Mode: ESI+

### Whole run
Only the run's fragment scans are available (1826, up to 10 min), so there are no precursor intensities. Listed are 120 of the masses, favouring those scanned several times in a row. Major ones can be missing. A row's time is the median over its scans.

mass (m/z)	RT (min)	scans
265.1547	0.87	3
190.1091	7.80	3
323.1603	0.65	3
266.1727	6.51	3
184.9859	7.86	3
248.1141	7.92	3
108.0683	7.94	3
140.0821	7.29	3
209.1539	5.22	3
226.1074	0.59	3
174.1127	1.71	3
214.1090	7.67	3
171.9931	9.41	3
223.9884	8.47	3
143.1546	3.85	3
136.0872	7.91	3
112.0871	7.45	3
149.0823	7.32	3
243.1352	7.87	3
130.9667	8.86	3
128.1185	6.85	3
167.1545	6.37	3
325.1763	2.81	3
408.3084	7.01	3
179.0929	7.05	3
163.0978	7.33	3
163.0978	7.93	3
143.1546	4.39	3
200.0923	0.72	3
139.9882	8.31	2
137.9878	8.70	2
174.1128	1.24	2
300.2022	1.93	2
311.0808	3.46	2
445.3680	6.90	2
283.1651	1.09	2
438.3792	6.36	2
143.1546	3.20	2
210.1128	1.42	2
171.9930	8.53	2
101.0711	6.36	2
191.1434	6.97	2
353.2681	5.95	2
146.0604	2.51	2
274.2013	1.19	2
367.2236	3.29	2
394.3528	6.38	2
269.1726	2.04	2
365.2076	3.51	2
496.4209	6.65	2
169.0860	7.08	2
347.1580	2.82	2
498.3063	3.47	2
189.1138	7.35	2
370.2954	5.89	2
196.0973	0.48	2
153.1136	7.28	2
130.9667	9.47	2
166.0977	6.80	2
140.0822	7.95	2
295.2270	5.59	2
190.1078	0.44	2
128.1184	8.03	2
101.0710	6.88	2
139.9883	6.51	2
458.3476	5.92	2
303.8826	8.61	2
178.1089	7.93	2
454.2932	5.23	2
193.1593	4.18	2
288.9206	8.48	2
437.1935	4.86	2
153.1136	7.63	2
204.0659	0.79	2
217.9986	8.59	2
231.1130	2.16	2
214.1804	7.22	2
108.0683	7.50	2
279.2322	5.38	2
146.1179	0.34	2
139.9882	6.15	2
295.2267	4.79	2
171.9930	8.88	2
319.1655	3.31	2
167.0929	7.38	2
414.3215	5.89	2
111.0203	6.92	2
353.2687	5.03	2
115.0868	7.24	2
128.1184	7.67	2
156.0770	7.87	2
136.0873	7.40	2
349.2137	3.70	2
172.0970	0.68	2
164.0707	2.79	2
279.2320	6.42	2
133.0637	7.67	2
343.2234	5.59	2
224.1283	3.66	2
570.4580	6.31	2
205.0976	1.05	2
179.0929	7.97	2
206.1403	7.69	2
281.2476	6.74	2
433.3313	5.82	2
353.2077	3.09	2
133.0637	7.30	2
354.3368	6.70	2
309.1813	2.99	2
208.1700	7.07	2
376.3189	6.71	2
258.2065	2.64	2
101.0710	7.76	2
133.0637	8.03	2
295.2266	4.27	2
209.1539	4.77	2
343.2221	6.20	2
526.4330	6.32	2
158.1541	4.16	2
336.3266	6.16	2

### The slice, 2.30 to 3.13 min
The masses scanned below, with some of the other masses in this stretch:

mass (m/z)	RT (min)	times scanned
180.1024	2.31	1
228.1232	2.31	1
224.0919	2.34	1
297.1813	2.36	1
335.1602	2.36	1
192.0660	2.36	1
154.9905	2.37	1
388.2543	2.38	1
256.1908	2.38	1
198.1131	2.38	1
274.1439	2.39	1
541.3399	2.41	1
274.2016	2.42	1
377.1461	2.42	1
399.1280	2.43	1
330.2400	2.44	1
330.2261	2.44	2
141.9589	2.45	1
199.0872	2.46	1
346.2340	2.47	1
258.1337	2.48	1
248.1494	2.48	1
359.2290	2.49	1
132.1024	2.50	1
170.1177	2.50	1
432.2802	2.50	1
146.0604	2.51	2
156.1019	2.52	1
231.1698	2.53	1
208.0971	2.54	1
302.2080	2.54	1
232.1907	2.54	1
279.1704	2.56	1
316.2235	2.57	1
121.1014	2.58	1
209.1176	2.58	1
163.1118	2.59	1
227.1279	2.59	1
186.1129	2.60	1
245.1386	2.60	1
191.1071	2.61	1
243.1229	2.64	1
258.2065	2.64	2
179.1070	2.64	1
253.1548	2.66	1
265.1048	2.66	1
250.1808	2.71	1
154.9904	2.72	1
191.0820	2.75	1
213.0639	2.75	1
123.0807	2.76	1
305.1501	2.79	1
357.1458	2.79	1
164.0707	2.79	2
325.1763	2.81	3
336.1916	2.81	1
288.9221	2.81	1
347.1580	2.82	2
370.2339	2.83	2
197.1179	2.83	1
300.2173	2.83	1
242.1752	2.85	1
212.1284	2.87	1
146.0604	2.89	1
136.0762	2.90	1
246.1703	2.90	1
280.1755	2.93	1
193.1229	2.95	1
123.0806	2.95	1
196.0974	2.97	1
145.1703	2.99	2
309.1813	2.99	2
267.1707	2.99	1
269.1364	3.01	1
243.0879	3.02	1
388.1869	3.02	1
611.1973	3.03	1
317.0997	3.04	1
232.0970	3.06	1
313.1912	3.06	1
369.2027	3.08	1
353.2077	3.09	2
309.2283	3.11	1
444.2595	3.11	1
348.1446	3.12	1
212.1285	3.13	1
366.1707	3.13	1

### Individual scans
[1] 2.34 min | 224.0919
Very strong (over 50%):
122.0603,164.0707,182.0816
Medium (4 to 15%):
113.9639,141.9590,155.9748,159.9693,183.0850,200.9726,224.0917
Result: Mass differences fit C2H2O to 182.0816, C2H4O2 to 164.0707. C11H14NO4+; most likely C11H13NO4 as [M+H]+. No structure assigned. This scan alone may not settle the call. Estimated probability 0.86.

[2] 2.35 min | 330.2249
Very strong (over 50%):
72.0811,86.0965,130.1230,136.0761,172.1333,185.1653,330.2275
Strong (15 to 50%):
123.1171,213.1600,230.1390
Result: Low-mass fragments fit 130.1230 C7H16NO+, 123.1171 C9H15+, 86.0965 C5H12N+, 72.0811 C4H10N+.

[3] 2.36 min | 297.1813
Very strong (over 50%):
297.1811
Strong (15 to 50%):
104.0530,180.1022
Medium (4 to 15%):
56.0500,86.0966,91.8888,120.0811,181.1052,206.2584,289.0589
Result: Tentative composition C15H25N2O4+. This scan alone may not settle the call. Estimated probability 0.70.

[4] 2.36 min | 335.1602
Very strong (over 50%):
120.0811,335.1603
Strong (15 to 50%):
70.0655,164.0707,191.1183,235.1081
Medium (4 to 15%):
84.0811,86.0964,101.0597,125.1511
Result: Fragments: 235.1081 C12H15N2O3+, 191.1183 C11H15N2O+, 120.0811 C8H10N+. Tentative composition C17H23N2O5+. Estimated probability 0.55.

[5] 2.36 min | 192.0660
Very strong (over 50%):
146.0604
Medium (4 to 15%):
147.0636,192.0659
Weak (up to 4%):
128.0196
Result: Mass differences fit CH2O2 to 146.0604. [M+H]+ of C10H9NO3; best candidate, uncertain: 5-hydroxyindole-3-acetic acid, O=C(O)Cc1c[nH]c2ccc(O)cc12. Estimated probability 0.56. Likely class: Indoles and derivatives.
Ranked candidates for C10H9NO3 [M+H]+:
- 5-hydroxyindole-3-acetic acid, O=C(O)Cc1c[nH]c2ccc(O)cc12, p=0.56
- (2-oxo-2,3-dihydro-1H-indol-3-yl)acetic acid, O=C(O)CC1C(O)=Nc2ccccc21, p=0.07
- other, p=0.37

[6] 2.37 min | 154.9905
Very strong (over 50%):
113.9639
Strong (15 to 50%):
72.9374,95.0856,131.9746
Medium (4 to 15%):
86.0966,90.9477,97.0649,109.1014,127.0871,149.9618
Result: Reads as iron adduct ion (FeC4H7N2O+). Estimated probability 0.97.

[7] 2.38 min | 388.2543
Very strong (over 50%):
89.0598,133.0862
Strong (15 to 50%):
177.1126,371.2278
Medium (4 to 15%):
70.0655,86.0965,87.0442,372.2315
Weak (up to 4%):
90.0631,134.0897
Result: Mass differences fit NH3 to 371.2278. Likely Octaethylene glycol, OCCOCCOCCOCCOCCOCCOCCOCCO (C16H34O9, [M+NH4]+). Estimated probability 0.89.
Ranked candidates for C16H34O9 [M+NH4]+:
- Octaethylene glycol, OCCOCCOCCOCCOCCOCCOCCOCCO, p=0.89
- other, p=0.11

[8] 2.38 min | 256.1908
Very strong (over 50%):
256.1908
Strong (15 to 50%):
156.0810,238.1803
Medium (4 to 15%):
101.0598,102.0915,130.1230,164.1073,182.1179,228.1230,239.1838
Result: Peaks explained: 238.1803 C14H24NO2+, 182.1179 C10H16NO2+, 130.1230 C7H16NO+, 102.0915 C5H12NO+, 101.0598 C5H9O2+. Ion formula C14H26NO3+; adduct and structure open. Estimated probability 0.96.

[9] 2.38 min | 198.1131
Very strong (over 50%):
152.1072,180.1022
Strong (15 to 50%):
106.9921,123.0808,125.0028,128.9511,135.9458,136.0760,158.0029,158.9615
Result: Mass differences fit H2O to 180.1022, CH2O2 to 152.1072, C2H5NO2 to 123.0808. Assigned ions: 180.1022 C10H14NO2+, 152.1072 C9H14NO+, 136.0760 C8H10NO+, 123.0808 C8H11O+. C10H16NO3+; most likely C10H15NO3 as [M+H]+. No structure assigned. Estimated probability 0.73.

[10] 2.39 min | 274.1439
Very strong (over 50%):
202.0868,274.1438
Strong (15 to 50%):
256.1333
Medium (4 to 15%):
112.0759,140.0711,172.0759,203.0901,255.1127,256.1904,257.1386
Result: Peaks explained: 256.1333 C16H18NO2+, 202.0868 C12H12NO2+, 172.0759 C11H10NO+, 112.0759 C6H10NO+. C16H20NO3+; most likely C16H19NO3 as [M+H]+. No structure assigned. Estimated probability 0.79.
Ranked candidates:
- Edulinine, COc1c(CC(O)C(C)(C)O)c(=O)n(C)c2ccccc12 as [M+H-H2O]+, p=0.08
- Orijanone, COc1c(CC(=O)C(C)C)c(=O)n(C)c2ccccc12 as [M+H]+, p=0.07
- COc1c2c(nc3c(C)cccc13)OC(C(C)(C)O)C2 as [M+H]+ (in silico), p=0.04
- COc1c(CC2OC2(C)C)c(=O)n(C)c2ccccc12 as [M+H]+, p=0.04
- other, p=0.77

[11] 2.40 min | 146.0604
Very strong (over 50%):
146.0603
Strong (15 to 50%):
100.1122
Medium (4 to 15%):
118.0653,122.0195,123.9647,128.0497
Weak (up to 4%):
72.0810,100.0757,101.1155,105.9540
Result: Mass differences fit H2O to 128.0497, CO to 118.0653. Ion formula C9H8NO+; adduct and structure open. This scan alone may not settle the call.

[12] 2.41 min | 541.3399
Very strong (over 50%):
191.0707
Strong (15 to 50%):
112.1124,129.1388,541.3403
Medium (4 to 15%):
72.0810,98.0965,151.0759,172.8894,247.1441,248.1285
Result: Fragments: 191.0707 C11H11O3+, 129.1388 C7H17N2+, 112.1124 C7H14N+. C30H45N4O5+; most likely C30H44N4O5 as [M+H]+. No structure assigned. Estimated probability 0.86.

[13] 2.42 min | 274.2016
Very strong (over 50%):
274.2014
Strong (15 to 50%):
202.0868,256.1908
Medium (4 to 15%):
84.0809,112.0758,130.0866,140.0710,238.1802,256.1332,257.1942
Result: Mass differences fit H2O to 256.1908, 2 H2O to 238.1802. C14H28NO4+; most likely C14H27NO4 as [M+H]+. No structure assigned. This scan alone may not settle the call. Estimated probability 0.85.

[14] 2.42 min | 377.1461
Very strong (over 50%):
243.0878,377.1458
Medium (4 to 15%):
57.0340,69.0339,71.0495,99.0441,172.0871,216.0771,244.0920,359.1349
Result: Assigned ions: 243.0878 C12H11N4O2+, 69.0339 C4H5O+. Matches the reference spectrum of Riboflavin. Formula C17H20N4O6, ion [M+H]+, structure Cc1cc2nc3c(=O)[nH]c(=O)nc-3n(CC(O)C(O)C(O)CO)c2cc1C.

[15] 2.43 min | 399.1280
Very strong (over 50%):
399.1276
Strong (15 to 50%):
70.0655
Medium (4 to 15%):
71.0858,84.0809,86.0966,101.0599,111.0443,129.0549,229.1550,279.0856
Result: Appears at about the same time as scan 14, and the two masses fit one molecule, C17H20N4O6, as [M+H]+ there and [M+Na]+ here. Likely Riboflavin, Cc1cc2nc3c(=O)[nH]c(=O)nc-3n(CC(O)C(O)C(O)CO)c2cc1C (C17H20N4O6, [M+Na]+). This scan alone may not settle the call. Estimated probability 0.71.
Ranked candidates for C17H20N4O6 [M+Na]+:
- Riboflavin, Cc1cc2nc3c(=O)[nH]c(=O)nc-3n(CC(O)C(O)C(O)CO)c2cc1C, p=0.71
- other, p=0.29

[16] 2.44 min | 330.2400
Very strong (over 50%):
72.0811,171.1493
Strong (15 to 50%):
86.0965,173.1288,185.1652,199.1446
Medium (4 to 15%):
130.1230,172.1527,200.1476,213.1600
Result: C16H32N3O4+; most likely C16H31N3O4 as [M+H]+. No structure assigned. Estimated probability 0.95.
Ranked candidates for C16H31N3O4 [M+H]+:
- Val-Val-Leu, CC(C)CC(NC(=O)C(NC(=O)C(N)C(C)C)C(C)C)C(=O)O, p=0.29
- Val-Val-Ile, CCC(C)C(NC(=O)C(NC(=O)C(N)C(C)C)C(C)C)C(=O)O, p=0.18
- other, p=0.53

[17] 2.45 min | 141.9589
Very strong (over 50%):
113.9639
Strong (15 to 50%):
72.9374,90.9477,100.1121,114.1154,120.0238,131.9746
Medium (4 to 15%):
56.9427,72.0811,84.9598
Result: Reads as inorganic or metal-containing ion. Estimated probability 0.80.

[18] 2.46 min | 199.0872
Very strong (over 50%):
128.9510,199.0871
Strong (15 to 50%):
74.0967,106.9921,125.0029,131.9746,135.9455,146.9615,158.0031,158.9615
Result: No confident match or formula.

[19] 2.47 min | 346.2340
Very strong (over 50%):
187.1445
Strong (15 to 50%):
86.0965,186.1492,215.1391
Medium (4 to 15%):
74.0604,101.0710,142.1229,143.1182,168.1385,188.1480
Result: Fragments: 215.1391 C10H19N2O3+, 187.1445 C9H19N2O2+, 186.1492 C10H20NO2+, 86.0965 C5H12N+. Tentatively Thr-Leu-Ile, CCC(C)C(NC(=O)C(CC(C)C)NC(=O)C(N)C(C)O)C(=O)O or a related isomer (C16H31N3O5, [M+H]+). Estimated probability 0.51.

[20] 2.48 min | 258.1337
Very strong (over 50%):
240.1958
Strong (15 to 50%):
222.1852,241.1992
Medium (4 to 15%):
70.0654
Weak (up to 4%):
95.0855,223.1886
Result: Ion formula C12H20NO5+; adduct and structure open. This scan alone may not settle the call.

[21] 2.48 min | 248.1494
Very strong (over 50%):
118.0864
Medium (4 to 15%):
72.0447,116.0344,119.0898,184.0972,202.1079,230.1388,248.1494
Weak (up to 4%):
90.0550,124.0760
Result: Mass differences fit H2O to 230.1388, C2H6O to 202.1079. Fragment formulas: 230.1388 C11H20NO4+, 202.1079 C9H16NO4+, 118.0864 C5H12NO2+, 72.0447 C3H6NO+. Likely CCOC(=O)CCNC(=O)C(O)C(C)(C)CO (C11H21NO5, [M+H]+). Estimated probability 0.74.
Ranked candidates for C11H21NO5 [M+H]+:
- CCOC(=O)CCNC(=O)C(O)C(C)(C)CO, p=0.74
- other, p=0.26

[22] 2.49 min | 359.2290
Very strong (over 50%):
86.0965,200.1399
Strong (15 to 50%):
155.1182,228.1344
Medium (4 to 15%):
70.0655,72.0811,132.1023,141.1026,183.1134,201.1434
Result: Peaks explained: 200.1399 C9H18N3O2+, 86.0965 C5H12N+. Tentatively Asn-Leu-Ile, CCC(C)C(NC(=O)C(CC(C)C)NC(=O)C(N)CC(N)=O)C(=O)O or a related isomer (C16H30N4O5, [M+H]+). Estimated probability 0.52. Likely class: Polypeptides.

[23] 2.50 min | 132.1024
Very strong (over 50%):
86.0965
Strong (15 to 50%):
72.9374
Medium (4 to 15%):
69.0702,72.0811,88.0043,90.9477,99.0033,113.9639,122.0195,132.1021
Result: Assigned ions: 86.0965 C5H12N+, 72.0811 C4H10N+, 69.0702 C5H9+. C6H14NO2+; most likely C6H13NO2 as [M+H]+. No structure assigned. Estimated probability 0.97.
Ranked candidates for C6H13NO2 [M+H]+:
- Leucine, CC(C)CC(N)C(=O)O, p=0.28
- Isoleucine, CCC(C)C(N)C(=O)O, p=0.12
- Norleucine, CCCCC(N)C(=O)O, p=0.05
- other, p=0.55

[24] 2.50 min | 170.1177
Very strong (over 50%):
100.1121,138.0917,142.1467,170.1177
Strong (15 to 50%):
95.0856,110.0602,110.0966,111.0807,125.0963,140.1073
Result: Mass differences fit CH2O to 140.1073, CH4O to 138.0917, C2H4O2 to 110.0966, C2H5NO2 to 95.0856. Assigned product ions: 140.1073 C8H14NO+, 138.0917 C8H12NO+, 111.0807 C7H11O+, 110.0966 C7H12N+, 110.0602 C6H8NO+, 100.1121 C6H14N+. C9H16NO2+; most likely C9H15NO2 as [M+H]+. No structure assigned. Estimated probability 0.81.

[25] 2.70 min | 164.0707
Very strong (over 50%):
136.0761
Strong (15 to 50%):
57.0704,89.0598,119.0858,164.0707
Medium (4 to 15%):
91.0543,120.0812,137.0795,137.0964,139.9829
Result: Ion formula C9H10NO2+; adduct and structure open. Estimated probability 1.00.
Ranked candidates for C9H11NO3 [M+H-H2O]+:
- Tyrosine, NC(Cc1ccc(O)cc1)C(=O)O, p=0.15
- other, p=0.85

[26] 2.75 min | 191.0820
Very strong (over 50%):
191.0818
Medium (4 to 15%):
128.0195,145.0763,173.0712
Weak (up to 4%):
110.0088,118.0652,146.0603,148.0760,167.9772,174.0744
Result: Ion formula C10H11N2O2+; adduct and structure open. Possibly formed in the source. Estimated probability 0.97.

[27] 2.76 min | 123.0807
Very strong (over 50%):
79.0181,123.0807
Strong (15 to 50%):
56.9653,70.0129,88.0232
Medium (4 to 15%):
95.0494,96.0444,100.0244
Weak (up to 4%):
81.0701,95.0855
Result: Fragment formulas: 95.0494 C6H7O+, 79.0181 C5H3O+. C8H11O+; most likely C8H10O as [M+H]+. No structure assigned. Estimated probability 0.99.

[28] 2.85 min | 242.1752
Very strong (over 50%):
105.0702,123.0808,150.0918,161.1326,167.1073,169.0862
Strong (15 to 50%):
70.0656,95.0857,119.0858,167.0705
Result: Assigned product ions: 167.1073 C10H15O2+, 105.0702 C8H9+. Ion formula C13H24NO3+; adduct and structure open. Estimated probability 0.98.

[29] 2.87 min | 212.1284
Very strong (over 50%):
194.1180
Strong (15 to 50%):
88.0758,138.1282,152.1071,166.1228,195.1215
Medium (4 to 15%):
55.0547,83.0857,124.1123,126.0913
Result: Assigned product ions: 194.1180 C11H16NO2+, 166.1228 C10H16NO+, 152.1071 C9H14NO+, 138.1282 C9H16N+, 126.0913 C7H12NO+, 88.0758 C4H10NO+. C11H18NO3+; most likely C11H17NO3 as [M+H]+. No structure assigned. Estimated probability 0.81.

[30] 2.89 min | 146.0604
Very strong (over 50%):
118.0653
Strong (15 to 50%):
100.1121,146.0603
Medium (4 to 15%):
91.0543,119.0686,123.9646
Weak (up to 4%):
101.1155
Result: Fragment formulas: 118.0653 C8H8N+, 91.0543 C7H7+. Ion formula C9H8NO+; adduct and structure open. Estimated probability 1.00.

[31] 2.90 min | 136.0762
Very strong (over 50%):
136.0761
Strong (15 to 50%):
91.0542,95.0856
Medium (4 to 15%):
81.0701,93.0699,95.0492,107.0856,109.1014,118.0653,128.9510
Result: Fragments: 93.0699 C7H9+, 91.0542 C7H7+, 81.0701 C6H9+. Ion formula C8H10NO+; adduct and structure open. Estimated probability 1.00.

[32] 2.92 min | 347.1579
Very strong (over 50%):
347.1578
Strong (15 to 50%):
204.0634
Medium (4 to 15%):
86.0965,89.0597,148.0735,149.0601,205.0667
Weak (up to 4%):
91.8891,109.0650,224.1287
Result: Ion formula C16H24N2NaO5+; adduct and structure open. This ion alone may not settle the call. Estimated probability 0.95.

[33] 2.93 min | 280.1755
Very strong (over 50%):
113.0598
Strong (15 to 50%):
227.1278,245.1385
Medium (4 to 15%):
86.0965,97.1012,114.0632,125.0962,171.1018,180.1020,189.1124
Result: Peaks explained: 245.1385 C12H21O5+, 227.1278 C12H19O4+, 189.1124 C9H17O4+, 113.0598 C6H9O2+. Ion formula C12H26NO6+; adduct and structure open. Estimated probability 1.00.

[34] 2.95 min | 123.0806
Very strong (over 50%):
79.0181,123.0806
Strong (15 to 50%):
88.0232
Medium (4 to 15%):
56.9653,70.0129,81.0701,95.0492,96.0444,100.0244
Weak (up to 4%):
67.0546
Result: Peaks explained: 95.0492 C6H7O+, 81.0701 C6H9+, 79.0181 C5H3O+, 67.0546 C5H7+. C8H11O+; most likely C8H10O as [M+H]+. No structure assigned. Estimated probability 0.98.

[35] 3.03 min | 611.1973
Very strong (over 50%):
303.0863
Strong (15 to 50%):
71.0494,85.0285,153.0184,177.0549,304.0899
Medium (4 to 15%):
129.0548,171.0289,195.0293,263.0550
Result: Fragments: 303.0863 C16H15O6+, 85.0285 C4H5O2+, 71.0494 C4H7O+. Hesperidin, C28H34O15, [M+H]+, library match (level 2). SMILES COc1ccc(C2CC(=O)c3c(O)cc(OC4OC(COC5OC(C)C(O)C(O)C5O)C(O)C(O)C4O)cc3O2)cc1O Could also be Neohesperidin (COc1ccc(C2CC(=O)c3c(O)cc(OC4OC(CO)C(O)C(O)C4OC4OC(C)C(O)C(O)C4O)cc3O2)cc1O).

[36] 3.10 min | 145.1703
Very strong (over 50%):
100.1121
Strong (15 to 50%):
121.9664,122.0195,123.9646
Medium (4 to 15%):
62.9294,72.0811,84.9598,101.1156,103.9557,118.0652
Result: Peaks explained: 100.1121 C6H14N+, 72.0811 C4H10N+. C8H21N2+; most likely C8H20N2 as [M+H]+. No structure assigned. Estimated probability 0.92.
Ranked candidates for C8H20N2 [M+H]+:
- N,N'-diethylbutane-1,4-diamine, CCNCCCCNCC, p=0.17
- other, p=0.83

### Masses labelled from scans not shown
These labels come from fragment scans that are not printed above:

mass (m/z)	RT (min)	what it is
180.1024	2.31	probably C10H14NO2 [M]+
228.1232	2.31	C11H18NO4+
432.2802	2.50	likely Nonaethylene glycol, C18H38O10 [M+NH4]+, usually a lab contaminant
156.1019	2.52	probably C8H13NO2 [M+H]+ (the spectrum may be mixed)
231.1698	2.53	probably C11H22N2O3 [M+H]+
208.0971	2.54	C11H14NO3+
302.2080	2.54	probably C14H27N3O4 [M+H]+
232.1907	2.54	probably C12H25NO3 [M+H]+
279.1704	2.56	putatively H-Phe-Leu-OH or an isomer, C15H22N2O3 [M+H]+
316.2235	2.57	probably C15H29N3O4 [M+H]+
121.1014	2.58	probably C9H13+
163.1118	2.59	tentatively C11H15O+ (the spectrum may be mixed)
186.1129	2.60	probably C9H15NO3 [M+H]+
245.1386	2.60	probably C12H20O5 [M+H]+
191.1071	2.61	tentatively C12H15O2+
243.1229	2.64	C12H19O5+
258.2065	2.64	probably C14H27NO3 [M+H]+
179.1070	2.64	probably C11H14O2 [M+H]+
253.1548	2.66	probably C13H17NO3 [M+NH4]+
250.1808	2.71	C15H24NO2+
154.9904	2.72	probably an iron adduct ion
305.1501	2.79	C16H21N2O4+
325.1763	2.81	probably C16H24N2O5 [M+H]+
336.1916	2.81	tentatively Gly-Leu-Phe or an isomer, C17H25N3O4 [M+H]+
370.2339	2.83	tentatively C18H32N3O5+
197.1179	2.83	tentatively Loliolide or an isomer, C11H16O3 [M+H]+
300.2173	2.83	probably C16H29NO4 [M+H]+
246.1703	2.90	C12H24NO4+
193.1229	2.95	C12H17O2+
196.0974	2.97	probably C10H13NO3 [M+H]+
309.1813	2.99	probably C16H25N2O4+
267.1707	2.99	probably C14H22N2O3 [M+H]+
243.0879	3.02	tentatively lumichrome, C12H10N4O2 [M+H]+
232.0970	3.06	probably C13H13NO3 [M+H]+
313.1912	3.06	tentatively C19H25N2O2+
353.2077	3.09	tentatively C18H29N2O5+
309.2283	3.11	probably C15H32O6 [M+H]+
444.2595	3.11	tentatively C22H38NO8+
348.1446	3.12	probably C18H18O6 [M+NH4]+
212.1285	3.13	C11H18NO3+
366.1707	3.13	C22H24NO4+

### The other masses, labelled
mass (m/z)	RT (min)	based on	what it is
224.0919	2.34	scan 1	probably C11H13NO4 [M+H]+
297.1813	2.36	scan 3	tentatively C15H25N2O4+
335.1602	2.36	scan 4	tentatively C17H23N2O5+
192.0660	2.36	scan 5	tentatively 5-hydroxyindole-3-acetic acid, C10H9NO3 [M+H]+
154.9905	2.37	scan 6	probably an iron adduct ion
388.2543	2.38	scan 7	likely Octaethylene glycol, C16H34O9 [M+NH4]+, usually a lab contaminant
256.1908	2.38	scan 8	C14H26NO3+
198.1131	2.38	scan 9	probably C10H15NO3 [M+H]+
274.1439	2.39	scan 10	probably C16H19NO3 [M+H]+
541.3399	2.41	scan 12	probably C30H44N4O5 [M+H]+
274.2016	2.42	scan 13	probably C14H27NO4 [M+H]+
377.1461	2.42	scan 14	putatively Riboflavin, C17H20N4O6 [M+H]+
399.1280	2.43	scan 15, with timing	probably [M+Na]+ of the molecule that gives 377.1461 (putatively Riboflavin)
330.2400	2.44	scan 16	probably C16H31N3O4 [M+H]+
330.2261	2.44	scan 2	unknown
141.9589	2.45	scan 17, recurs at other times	probably an inorganic or metal-containing ion (perhaps background, or a peak's tail)
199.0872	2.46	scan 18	unknown
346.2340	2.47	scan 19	tentatively Thr-Leu-Ile or an isomer, C16H31N3O5 [M+H]+
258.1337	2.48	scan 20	probably C12H20NO5+
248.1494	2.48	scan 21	likely CCOC(=O)CCNC(=O)C(O)C(C)(C)CO, C11H21NO5 [M+H]+
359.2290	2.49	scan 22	tentatively Asn-Leu-Ile or an isomer, C16H30N4O5 [M+H]+
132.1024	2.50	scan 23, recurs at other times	probably C6H13NO2 [M+H]+ (perhaps background, or a peak's tail)
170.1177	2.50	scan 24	probably C9H15NO2 [M+H]+
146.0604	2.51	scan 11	probably C9H8NO+
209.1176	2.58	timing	probably [M+H-2H2O]+ of the molecule that gives 245.1386 (C12H20O5)
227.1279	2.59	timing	probably [M+H-H2O]+ of the molecule that gives 245.1386 (C12H20O5)
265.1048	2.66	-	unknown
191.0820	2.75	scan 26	probably C10H11N2O2+
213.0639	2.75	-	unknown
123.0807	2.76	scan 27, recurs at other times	probably C8H10O [M+H]+ (perhaps background, or a peak's tail)
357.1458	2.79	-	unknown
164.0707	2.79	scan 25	C9H10NO2+
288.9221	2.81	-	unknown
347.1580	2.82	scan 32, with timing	probably [M+Na]+ of the molecule that gives 325.1763 (C16H24N2O5)
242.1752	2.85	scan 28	C13H24NO3+
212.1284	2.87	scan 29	probably C11H17NO3 [M+H]+
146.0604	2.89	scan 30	C9H8NO+
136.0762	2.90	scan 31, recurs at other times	C8H10NO+ (perhaps background, or a peak's tail)
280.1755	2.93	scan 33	C12H26NO6+
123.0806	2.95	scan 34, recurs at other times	probably C8H10O [M+H]+ (perhaps background, or a peak's tail)
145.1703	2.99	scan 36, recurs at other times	probably C8H20N2 [M+H]+ (perhaps background, or a peak's tail)
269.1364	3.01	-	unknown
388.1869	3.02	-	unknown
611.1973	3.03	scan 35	putatively Hesperidin or an isomer, C28H34O15 [M+H]+
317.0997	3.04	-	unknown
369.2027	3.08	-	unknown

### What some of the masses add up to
- At 2.42 min, 2 masses probably come from one molecule, putatively Riboflavin (C17H20N4O6): 377.1461 [M+H]+ and 399.1280 [M+Na]+.
- At 2.60 min, 3 masses probably come from one molecule, C12H20O5: 245.1386 [M+H]+, 227.1279 [M+H-H2O]+ and 209.1176 [M+H-2H2O]+.
- At 2.81 min, 2 masses probably come from one molecule, C16H24N2O5: 325.1763 [M+H]+ and 347.1580 [M+Na]+.